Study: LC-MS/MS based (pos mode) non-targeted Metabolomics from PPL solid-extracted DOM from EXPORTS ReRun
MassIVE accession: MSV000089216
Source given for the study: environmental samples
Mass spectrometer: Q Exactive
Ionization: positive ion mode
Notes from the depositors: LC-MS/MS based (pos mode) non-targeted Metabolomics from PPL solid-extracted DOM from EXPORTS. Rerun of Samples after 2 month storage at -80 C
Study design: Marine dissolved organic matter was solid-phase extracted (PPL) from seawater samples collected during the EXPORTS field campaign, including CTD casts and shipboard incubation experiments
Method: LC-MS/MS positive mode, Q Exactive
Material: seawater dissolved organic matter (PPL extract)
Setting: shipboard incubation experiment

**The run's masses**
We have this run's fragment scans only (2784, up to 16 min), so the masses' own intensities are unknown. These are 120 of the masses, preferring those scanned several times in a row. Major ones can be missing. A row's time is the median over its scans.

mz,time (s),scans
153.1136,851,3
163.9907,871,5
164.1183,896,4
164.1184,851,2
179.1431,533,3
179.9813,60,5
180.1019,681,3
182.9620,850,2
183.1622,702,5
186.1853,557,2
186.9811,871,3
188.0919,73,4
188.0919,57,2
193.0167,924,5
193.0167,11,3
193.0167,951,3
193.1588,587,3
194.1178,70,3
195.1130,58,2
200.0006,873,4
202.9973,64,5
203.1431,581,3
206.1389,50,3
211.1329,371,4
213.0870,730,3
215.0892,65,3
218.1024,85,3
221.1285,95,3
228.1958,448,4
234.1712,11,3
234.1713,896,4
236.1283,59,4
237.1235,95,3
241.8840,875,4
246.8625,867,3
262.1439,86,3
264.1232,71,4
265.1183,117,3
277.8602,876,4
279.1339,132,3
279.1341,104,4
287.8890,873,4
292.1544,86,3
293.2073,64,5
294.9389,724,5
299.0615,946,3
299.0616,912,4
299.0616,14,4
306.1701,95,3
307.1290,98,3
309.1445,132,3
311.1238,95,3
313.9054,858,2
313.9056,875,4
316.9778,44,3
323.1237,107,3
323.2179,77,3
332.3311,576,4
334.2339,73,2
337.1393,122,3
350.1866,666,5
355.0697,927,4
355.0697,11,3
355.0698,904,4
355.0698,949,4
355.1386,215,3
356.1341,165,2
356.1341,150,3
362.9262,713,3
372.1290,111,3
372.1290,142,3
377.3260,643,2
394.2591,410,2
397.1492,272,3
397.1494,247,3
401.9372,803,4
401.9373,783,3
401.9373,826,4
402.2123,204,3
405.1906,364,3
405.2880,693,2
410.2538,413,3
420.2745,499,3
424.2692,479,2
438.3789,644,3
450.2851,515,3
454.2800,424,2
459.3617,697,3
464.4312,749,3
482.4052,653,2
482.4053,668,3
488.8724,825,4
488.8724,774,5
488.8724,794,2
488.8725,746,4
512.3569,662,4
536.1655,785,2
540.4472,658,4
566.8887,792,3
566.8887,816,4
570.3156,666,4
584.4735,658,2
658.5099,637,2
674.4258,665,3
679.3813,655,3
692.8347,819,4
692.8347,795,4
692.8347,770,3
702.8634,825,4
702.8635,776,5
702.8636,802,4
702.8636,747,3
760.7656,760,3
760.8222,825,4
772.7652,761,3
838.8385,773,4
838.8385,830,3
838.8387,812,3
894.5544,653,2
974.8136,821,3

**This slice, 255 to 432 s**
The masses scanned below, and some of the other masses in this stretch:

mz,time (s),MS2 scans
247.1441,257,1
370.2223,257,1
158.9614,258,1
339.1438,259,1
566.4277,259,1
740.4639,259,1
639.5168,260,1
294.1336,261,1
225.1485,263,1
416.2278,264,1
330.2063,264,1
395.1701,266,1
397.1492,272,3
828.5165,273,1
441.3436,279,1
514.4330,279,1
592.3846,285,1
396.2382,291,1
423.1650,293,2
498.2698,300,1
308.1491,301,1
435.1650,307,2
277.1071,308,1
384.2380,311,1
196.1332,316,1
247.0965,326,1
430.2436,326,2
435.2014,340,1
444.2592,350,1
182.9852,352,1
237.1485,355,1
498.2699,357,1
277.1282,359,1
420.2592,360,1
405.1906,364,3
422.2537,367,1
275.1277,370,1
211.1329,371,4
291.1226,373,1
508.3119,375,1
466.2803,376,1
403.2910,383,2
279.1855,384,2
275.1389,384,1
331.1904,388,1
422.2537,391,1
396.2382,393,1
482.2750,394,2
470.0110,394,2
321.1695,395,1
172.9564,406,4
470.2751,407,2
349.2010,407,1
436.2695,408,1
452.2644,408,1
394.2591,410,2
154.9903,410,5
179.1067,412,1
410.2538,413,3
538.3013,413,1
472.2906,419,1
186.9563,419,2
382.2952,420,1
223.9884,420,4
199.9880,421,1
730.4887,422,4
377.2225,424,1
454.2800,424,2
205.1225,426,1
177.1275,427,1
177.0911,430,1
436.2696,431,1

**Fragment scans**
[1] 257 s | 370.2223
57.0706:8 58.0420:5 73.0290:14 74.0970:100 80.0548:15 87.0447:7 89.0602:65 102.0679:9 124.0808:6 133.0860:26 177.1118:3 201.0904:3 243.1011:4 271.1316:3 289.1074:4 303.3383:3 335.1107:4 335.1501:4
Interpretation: Tentative composition C19H32NO6+. The call may need more than this one scan.
Peak formulas, by exact mass:
- m/z 57.0706 C4H9+
- m/z 73.0290 C3H5O2+
- m/z 87.0447 C4H7O2+
- m/z 89.0602 C4H9O2+
- m/z 133.0860 C6H13O3+

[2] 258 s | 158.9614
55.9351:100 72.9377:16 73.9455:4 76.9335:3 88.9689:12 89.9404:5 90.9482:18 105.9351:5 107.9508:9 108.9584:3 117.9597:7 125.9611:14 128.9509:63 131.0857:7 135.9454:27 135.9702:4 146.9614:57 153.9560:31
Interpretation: Likely salt cluster ion.

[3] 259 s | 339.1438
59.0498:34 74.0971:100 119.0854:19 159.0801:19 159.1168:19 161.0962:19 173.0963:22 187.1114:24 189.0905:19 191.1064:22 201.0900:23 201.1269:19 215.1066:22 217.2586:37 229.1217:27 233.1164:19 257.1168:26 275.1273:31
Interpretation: Ion C17H23O7+, likely [M+H]+ of C17H22O7; structure open.
Peak formulas, by exact mass:
- m/z 59.0498 C3H7O+
- m/z 119.0854 C9H11+
- m/z 159.0801 C11H11O+
- m/z 159.1168 C12H15+
- m/z 161.0962 C11H13O+
- m/z 173.0963 C12H13O+
- m/z 187.1114 C13H15O+
- m/z 189.0905 C12H13O2+
- m/z 191.1064 C12H15O2+
- m/z 201.1269 C14H17O+
- m/z 215.1066 C14H15O2+

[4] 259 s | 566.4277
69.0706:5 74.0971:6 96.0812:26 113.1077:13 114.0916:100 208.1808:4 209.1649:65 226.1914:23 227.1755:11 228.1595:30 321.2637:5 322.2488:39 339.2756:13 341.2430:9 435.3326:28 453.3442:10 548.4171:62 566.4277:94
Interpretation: [M+H]+ of C30H55N5O5; best candidate, uncertain: O=C1CCCCCNC(=O)CCCCCNC(=O)CCCCCNC(=O)CCCCCNC(=O)CCCCCN1.
Chance of each structure for C30H55N5O5 [M+H]+:
- O=C1CCCCCNC(=O)CCCCCNC(=O)CCCCCNC(=O)CCCCCNC(=O)CCCCCN1 (0.58)
- something else (0.42)
Peak formulas, by exact mass:
- m/z 69.0706 C5H9+
- m/z 74.0971 C4H12N+
- m/z 96.0812 C6H10N+
- m/z 113.1077 C6H13N2+
- m/z 114.0916 C6H12NO+
- m/z 208.1808 C12H22N3+
- m/z 209.1649 C12H21N2O+
- m/z 226.1914 C12H24N3O+
- m/z 227.1755 C12H23N2O2+
- m/z 228.1595 C12H22NO3+
- m/z 321.2637 C17H37O5+
- m/z 322.2488 C18H32N3O2+
- m/z 339.2756 C18H35N4O2+
- m/z 453.3442 C24H45N4O4+
- m/z 548.4171 C30H54N5O4+ (H2O lost)
- m/z 566.4277 C30H56N5O5+ (precursor)

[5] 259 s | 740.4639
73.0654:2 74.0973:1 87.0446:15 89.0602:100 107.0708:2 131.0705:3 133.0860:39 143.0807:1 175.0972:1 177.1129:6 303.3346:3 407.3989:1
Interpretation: [M+NH4]+ of C32H66O17, probably HO-PEG16-OH, OCCOCCOCCOCCOCCOCCOCCOCCOCCOCCOCCOCCOCCOCCOCCOCCO. Likely class: Organooxygen compounds.
Chance of each structure for C32H66O17 [M+NH4]+:
- HO-PEG16-OH, OCCOCCOCCOCCOCCOCCOCCOCCOCCOCCOCCOCCOCCOCCOCCOCCO (0.84)
- something else (0.16)
Peak formulas, by exact mass:
- m/z 87.0446 C4H7O2+
- m/z 89.0602 C4H9O2+ (piece *CCOCCO)
- m/z 133.0860 C6H13O3+ (piece *CCOCCOCCO)
- m/z 177.1129 C8H17O4+ (piece *CCOCCOCCOCCO)

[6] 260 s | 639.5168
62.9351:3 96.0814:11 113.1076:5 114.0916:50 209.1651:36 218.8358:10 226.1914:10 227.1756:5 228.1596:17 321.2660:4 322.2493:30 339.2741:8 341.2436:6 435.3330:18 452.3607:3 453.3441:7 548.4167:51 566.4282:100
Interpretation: Low-mass fragments fit 114.0916 C6H12NO+, 96.0814 C6H10N+.

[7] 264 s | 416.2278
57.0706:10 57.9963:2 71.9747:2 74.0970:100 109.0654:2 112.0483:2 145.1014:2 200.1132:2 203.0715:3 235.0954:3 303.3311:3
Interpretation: Tentative composition C20H34NO8+.
Peak formulas, by exact mass:
- m/z 57.0706 C4H9+
- m/z 74.0970 C4H12N+

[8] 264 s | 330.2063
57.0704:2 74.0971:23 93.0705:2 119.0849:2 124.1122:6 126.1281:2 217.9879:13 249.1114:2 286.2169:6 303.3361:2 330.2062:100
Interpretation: Tentative composition C20H28NO3+.
Peak formulas, by exact mass:
- m/z 57.0704 C4H9+
- m/z 74.0971 C4H12N+
- m/z 93.0705 C7H9+
- m/z 119.0849 C9H11+
- m/z 124.1122 C8H14N+
- m/z 126.1281 C8H16N+
- m/z 286.2169 C19H28NO+ (CO2 lost)
- m/z 330.2062 C20H28NO3+ (precursor)

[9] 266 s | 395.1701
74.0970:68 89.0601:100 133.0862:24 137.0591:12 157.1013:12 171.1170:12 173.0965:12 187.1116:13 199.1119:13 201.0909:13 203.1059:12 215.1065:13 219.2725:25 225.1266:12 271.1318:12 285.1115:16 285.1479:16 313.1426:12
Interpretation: Ion C20H27O8+, likely [M+H]+ of C20H26O8; structure open.
Peak formulas, by exact mass:
- m/z 89.0601 C4H9O2+
- m/z 133.0862 C6H13O3+
- m/z 137.0591 C8H9O2+
- m/z 157.1013 C12H13+
- m/z 171.1170 C13H15+
- m/z 173.0965 C12H13O+
- m/z 187.1116 C13H15O+
- m/z 199.1119 C14H15O+
- m/z 201.0909 C13H13O2+
- m/z 215.1065 C14H15O2+

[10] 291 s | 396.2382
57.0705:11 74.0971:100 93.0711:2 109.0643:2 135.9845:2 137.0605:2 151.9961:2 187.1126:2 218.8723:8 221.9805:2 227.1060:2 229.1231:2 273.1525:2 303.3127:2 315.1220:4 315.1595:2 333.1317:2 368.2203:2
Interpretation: Tentative composition C21H34NO6+. A better scan would help confirm this.
Peak formulas, by exact mass:
- m/z 57.0705 C4H9+
- m/z 74.0971 C4H12N+

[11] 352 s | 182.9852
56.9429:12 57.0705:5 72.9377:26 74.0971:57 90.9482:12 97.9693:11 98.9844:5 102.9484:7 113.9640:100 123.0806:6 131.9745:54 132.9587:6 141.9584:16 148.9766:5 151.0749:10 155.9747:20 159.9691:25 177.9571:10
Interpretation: Likely inorganic or metal-containing ion.

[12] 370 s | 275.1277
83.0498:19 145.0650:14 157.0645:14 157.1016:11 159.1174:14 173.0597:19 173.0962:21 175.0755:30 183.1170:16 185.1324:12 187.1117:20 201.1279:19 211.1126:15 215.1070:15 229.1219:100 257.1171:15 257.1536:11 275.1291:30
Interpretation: The ion is C16H19O4+.
Peak formulas, by exact mass:
- m/z 83.0498 C5H7O+
- m/z 145.0650 C10H9O+
- m/z 157.0645 C11H9O+
- m/z 157.1016 C12H13+
- m/z 159.1174 C12H15+
- m/z 173.0597 C11H9O2+
- m/z 173.0962 C12H13O+
- m/z 175.0755 C11H11O2+
- m/z 183.1170 C14H15+ (C2H4O4 lost)
- m/z 185.1324 C14H17+ (C2H2O4 lost)
- m/z 187.1117 C13H15O+ (C3H4O3 lost)
- m/z 201.1279 C14H17O+ (C2H2O3 lost)
- m/z 211.1126 C15H15O+ (CH2O2 + H2O lost)
- m/z 215.1070 C14H15O2+ (C2H4O2 lost)
- m/z 257.1171 C16H17O3+ (H2O lost)
- m/z 275.1291 C16H19O4+ (precursor)

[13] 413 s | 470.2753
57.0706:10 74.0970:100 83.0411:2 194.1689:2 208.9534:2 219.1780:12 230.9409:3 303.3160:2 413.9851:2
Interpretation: Tentative formulas, best first: C24H40NO8+ 0.21. Low-mass fragments fit 74.0970 C4H12N+.

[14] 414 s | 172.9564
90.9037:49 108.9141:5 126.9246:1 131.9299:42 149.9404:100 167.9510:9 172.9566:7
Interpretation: Likely inorganic or metal-containing ion.

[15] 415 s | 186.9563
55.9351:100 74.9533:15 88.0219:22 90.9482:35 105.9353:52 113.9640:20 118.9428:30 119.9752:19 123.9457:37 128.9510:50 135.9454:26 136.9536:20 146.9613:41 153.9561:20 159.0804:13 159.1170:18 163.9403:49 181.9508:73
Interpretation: Likely inorganic or metal-containing ion.

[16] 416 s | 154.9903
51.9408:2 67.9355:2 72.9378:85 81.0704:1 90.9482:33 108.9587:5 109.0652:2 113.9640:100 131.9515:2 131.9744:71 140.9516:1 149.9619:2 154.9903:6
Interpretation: Likely inorganic or metal-containing ion.

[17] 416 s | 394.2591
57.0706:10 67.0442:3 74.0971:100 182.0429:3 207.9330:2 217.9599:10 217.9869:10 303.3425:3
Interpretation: The ion is C22H36NO5+. A better scan would help confirm this.
Peak formulas, by exact mass:
- m/z 57.0706 C4H9+
- m/z 74.0971 C4H12N+

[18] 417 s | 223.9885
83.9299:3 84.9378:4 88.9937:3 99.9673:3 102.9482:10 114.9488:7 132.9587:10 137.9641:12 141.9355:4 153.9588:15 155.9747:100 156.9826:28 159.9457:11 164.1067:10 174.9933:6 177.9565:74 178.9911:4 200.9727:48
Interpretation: Likely inorganic or metal-containing ion.

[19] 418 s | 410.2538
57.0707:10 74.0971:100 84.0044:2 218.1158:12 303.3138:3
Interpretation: The ion is C22H36NO6+. A better scan would help confirm this.
Peak formulas, by exact mass:
- m/z 57.0707 C4H9+
- m/z 74.0971 C4H12N+

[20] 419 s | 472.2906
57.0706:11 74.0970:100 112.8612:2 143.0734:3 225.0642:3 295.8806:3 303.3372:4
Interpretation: Tentative composition C24H42NO8+. Another ion of the same compound would help confirm this.
Peak formulas, by exact mass:
- m/z 57.0706 C4H9+
- m/z 74.0970 C4H12N+

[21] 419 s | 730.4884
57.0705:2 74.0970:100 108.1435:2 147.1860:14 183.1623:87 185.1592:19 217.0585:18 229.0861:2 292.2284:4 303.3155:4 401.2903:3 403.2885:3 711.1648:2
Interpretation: Tentative formulas, best first: C42H68NO9+ 0.66. If right, neutral C42H67NO9, [M+H]+. Assuming C42H68NO9+: peaks explained: 292.2284 C18H30NO2+, 74.0970 C4H12N+.

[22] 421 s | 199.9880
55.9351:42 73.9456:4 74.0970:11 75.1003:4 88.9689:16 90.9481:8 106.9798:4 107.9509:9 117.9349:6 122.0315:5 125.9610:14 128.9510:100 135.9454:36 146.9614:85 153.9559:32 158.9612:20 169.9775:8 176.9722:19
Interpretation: Likely inorganic or metal-containing ion.

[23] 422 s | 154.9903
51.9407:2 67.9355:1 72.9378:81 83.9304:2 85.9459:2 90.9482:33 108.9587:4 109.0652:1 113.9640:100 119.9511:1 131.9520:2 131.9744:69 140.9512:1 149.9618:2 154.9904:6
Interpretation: Likely inorganic or metal-containing ion.

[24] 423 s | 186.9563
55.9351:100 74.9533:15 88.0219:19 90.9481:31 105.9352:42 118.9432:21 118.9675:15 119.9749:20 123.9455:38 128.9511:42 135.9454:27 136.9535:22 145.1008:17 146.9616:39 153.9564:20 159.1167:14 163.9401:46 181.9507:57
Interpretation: Likely inorganic or metal-containing ion.

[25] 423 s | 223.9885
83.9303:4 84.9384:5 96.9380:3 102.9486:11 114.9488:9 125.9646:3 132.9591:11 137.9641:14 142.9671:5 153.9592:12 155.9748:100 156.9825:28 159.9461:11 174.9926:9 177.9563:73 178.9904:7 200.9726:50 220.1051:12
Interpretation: Likely inorganic or metal-containing ion.

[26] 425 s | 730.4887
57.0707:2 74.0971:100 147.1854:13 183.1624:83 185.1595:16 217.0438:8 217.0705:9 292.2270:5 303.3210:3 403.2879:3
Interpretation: Tentative formulas, best first: C42H68NO9+ 0.50. If right, neutral C42H67NO9, [M+H]+. Assuming C42H68NO9+: assigned ions: 292.2270 C18H30NO2+, 217.0705 C9H13O6+, 74.0971 C4H12N+.

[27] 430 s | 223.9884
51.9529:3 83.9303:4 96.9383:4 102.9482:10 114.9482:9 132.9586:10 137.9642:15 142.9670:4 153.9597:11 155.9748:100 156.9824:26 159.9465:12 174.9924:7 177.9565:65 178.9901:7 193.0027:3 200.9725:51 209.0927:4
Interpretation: Likely inorganic or metal-containing ion.

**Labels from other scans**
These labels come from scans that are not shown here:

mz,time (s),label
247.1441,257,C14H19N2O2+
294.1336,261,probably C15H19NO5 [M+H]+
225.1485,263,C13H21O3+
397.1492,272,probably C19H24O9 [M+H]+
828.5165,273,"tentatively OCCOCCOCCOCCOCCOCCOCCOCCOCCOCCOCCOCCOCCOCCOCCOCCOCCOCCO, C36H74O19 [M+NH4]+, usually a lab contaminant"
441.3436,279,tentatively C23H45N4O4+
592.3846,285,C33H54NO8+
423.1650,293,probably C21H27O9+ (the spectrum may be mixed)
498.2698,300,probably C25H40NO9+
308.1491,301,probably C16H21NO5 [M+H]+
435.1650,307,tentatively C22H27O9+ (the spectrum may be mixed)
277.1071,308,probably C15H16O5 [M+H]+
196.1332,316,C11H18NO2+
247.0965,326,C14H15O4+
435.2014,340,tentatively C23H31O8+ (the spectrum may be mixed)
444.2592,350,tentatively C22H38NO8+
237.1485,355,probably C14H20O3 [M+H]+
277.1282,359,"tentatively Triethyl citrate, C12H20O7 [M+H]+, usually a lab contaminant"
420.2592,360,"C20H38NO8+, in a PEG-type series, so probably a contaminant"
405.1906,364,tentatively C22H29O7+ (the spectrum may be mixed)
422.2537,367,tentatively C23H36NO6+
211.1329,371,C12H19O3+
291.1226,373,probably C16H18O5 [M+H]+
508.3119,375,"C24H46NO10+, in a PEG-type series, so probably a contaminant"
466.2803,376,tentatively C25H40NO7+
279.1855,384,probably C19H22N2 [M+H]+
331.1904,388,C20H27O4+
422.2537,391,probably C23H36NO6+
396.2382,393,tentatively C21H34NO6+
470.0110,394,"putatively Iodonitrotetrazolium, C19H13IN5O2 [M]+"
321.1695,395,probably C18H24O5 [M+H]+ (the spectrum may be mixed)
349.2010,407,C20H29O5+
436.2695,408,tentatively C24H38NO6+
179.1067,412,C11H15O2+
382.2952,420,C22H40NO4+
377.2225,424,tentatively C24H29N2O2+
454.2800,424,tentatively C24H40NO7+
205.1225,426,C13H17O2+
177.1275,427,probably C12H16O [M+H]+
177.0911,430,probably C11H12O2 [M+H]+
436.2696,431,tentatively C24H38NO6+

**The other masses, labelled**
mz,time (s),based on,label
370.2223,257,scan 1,tentatively C19H32NO6+
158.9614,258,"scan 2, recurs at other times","probably a salt cluster ion (perhaps background, or a peak's tail)"
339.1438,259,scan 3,probably C17H22O7 [M+H]+
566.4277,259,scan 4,"tentatively O=C1CCCCCNC(=O)CCCCCNC(=O)CCCCCNC(=O)CCCCCNC(=O)CCCCCN1, C30H55N5O5 [M+H]+, usually a lab contaminant"
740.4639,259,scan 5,"likely HO-PEG16-OH, C32H66O17 [M+NH4]+, usually a lab contaminant"
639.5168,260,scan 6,unlabelled
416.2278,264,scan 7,tentatively C20H34NO8+
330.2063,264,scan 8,tentatively C20H28NO3+
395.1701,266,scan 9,probably C20H26O8 [M+H]+
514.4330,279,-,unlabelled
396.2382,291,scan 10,tentatively C21H34NO6+
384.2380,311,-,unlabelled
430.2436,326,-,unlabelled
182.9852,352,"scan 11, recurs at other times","probably an inorganic or metal-containing ion (perhaps background, or a peak's tail)"
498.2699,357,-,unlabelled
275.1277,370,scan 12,C16H19O4+
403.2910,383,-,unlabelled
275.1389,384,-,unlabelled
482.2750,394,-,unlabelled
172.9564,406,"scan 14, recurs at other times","probably an inorganic or metal-containing ion (perhaps background, or a peak's tail)"
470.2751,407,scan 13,unlabelled
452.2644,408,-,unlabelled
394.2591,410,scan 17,probably C22H36NO5+
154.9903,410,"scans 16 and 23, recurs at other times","probably an inorganic or metal-containing ion (perhaps background, or a peak's tail)"
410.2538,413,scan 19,probably C22H36NO6+
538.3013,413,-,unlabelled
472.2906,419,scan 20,tentatively C24H42NO8+
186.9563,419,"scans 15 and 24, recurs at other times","probably an inorganic or metal-containing ion (perhaps background, or a peak's tail)"
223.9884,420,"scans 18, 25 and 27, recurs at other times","probably an inorganic or metal-containing ion (perhaps background, or a peak's tail)"
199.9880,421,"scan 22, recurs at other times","probably an inorganic or metal-containing ion (perhaps background, or a peak's tail)"
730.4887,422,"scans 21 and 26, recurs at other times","unlabelled (perhaps background, or a peak's tail)"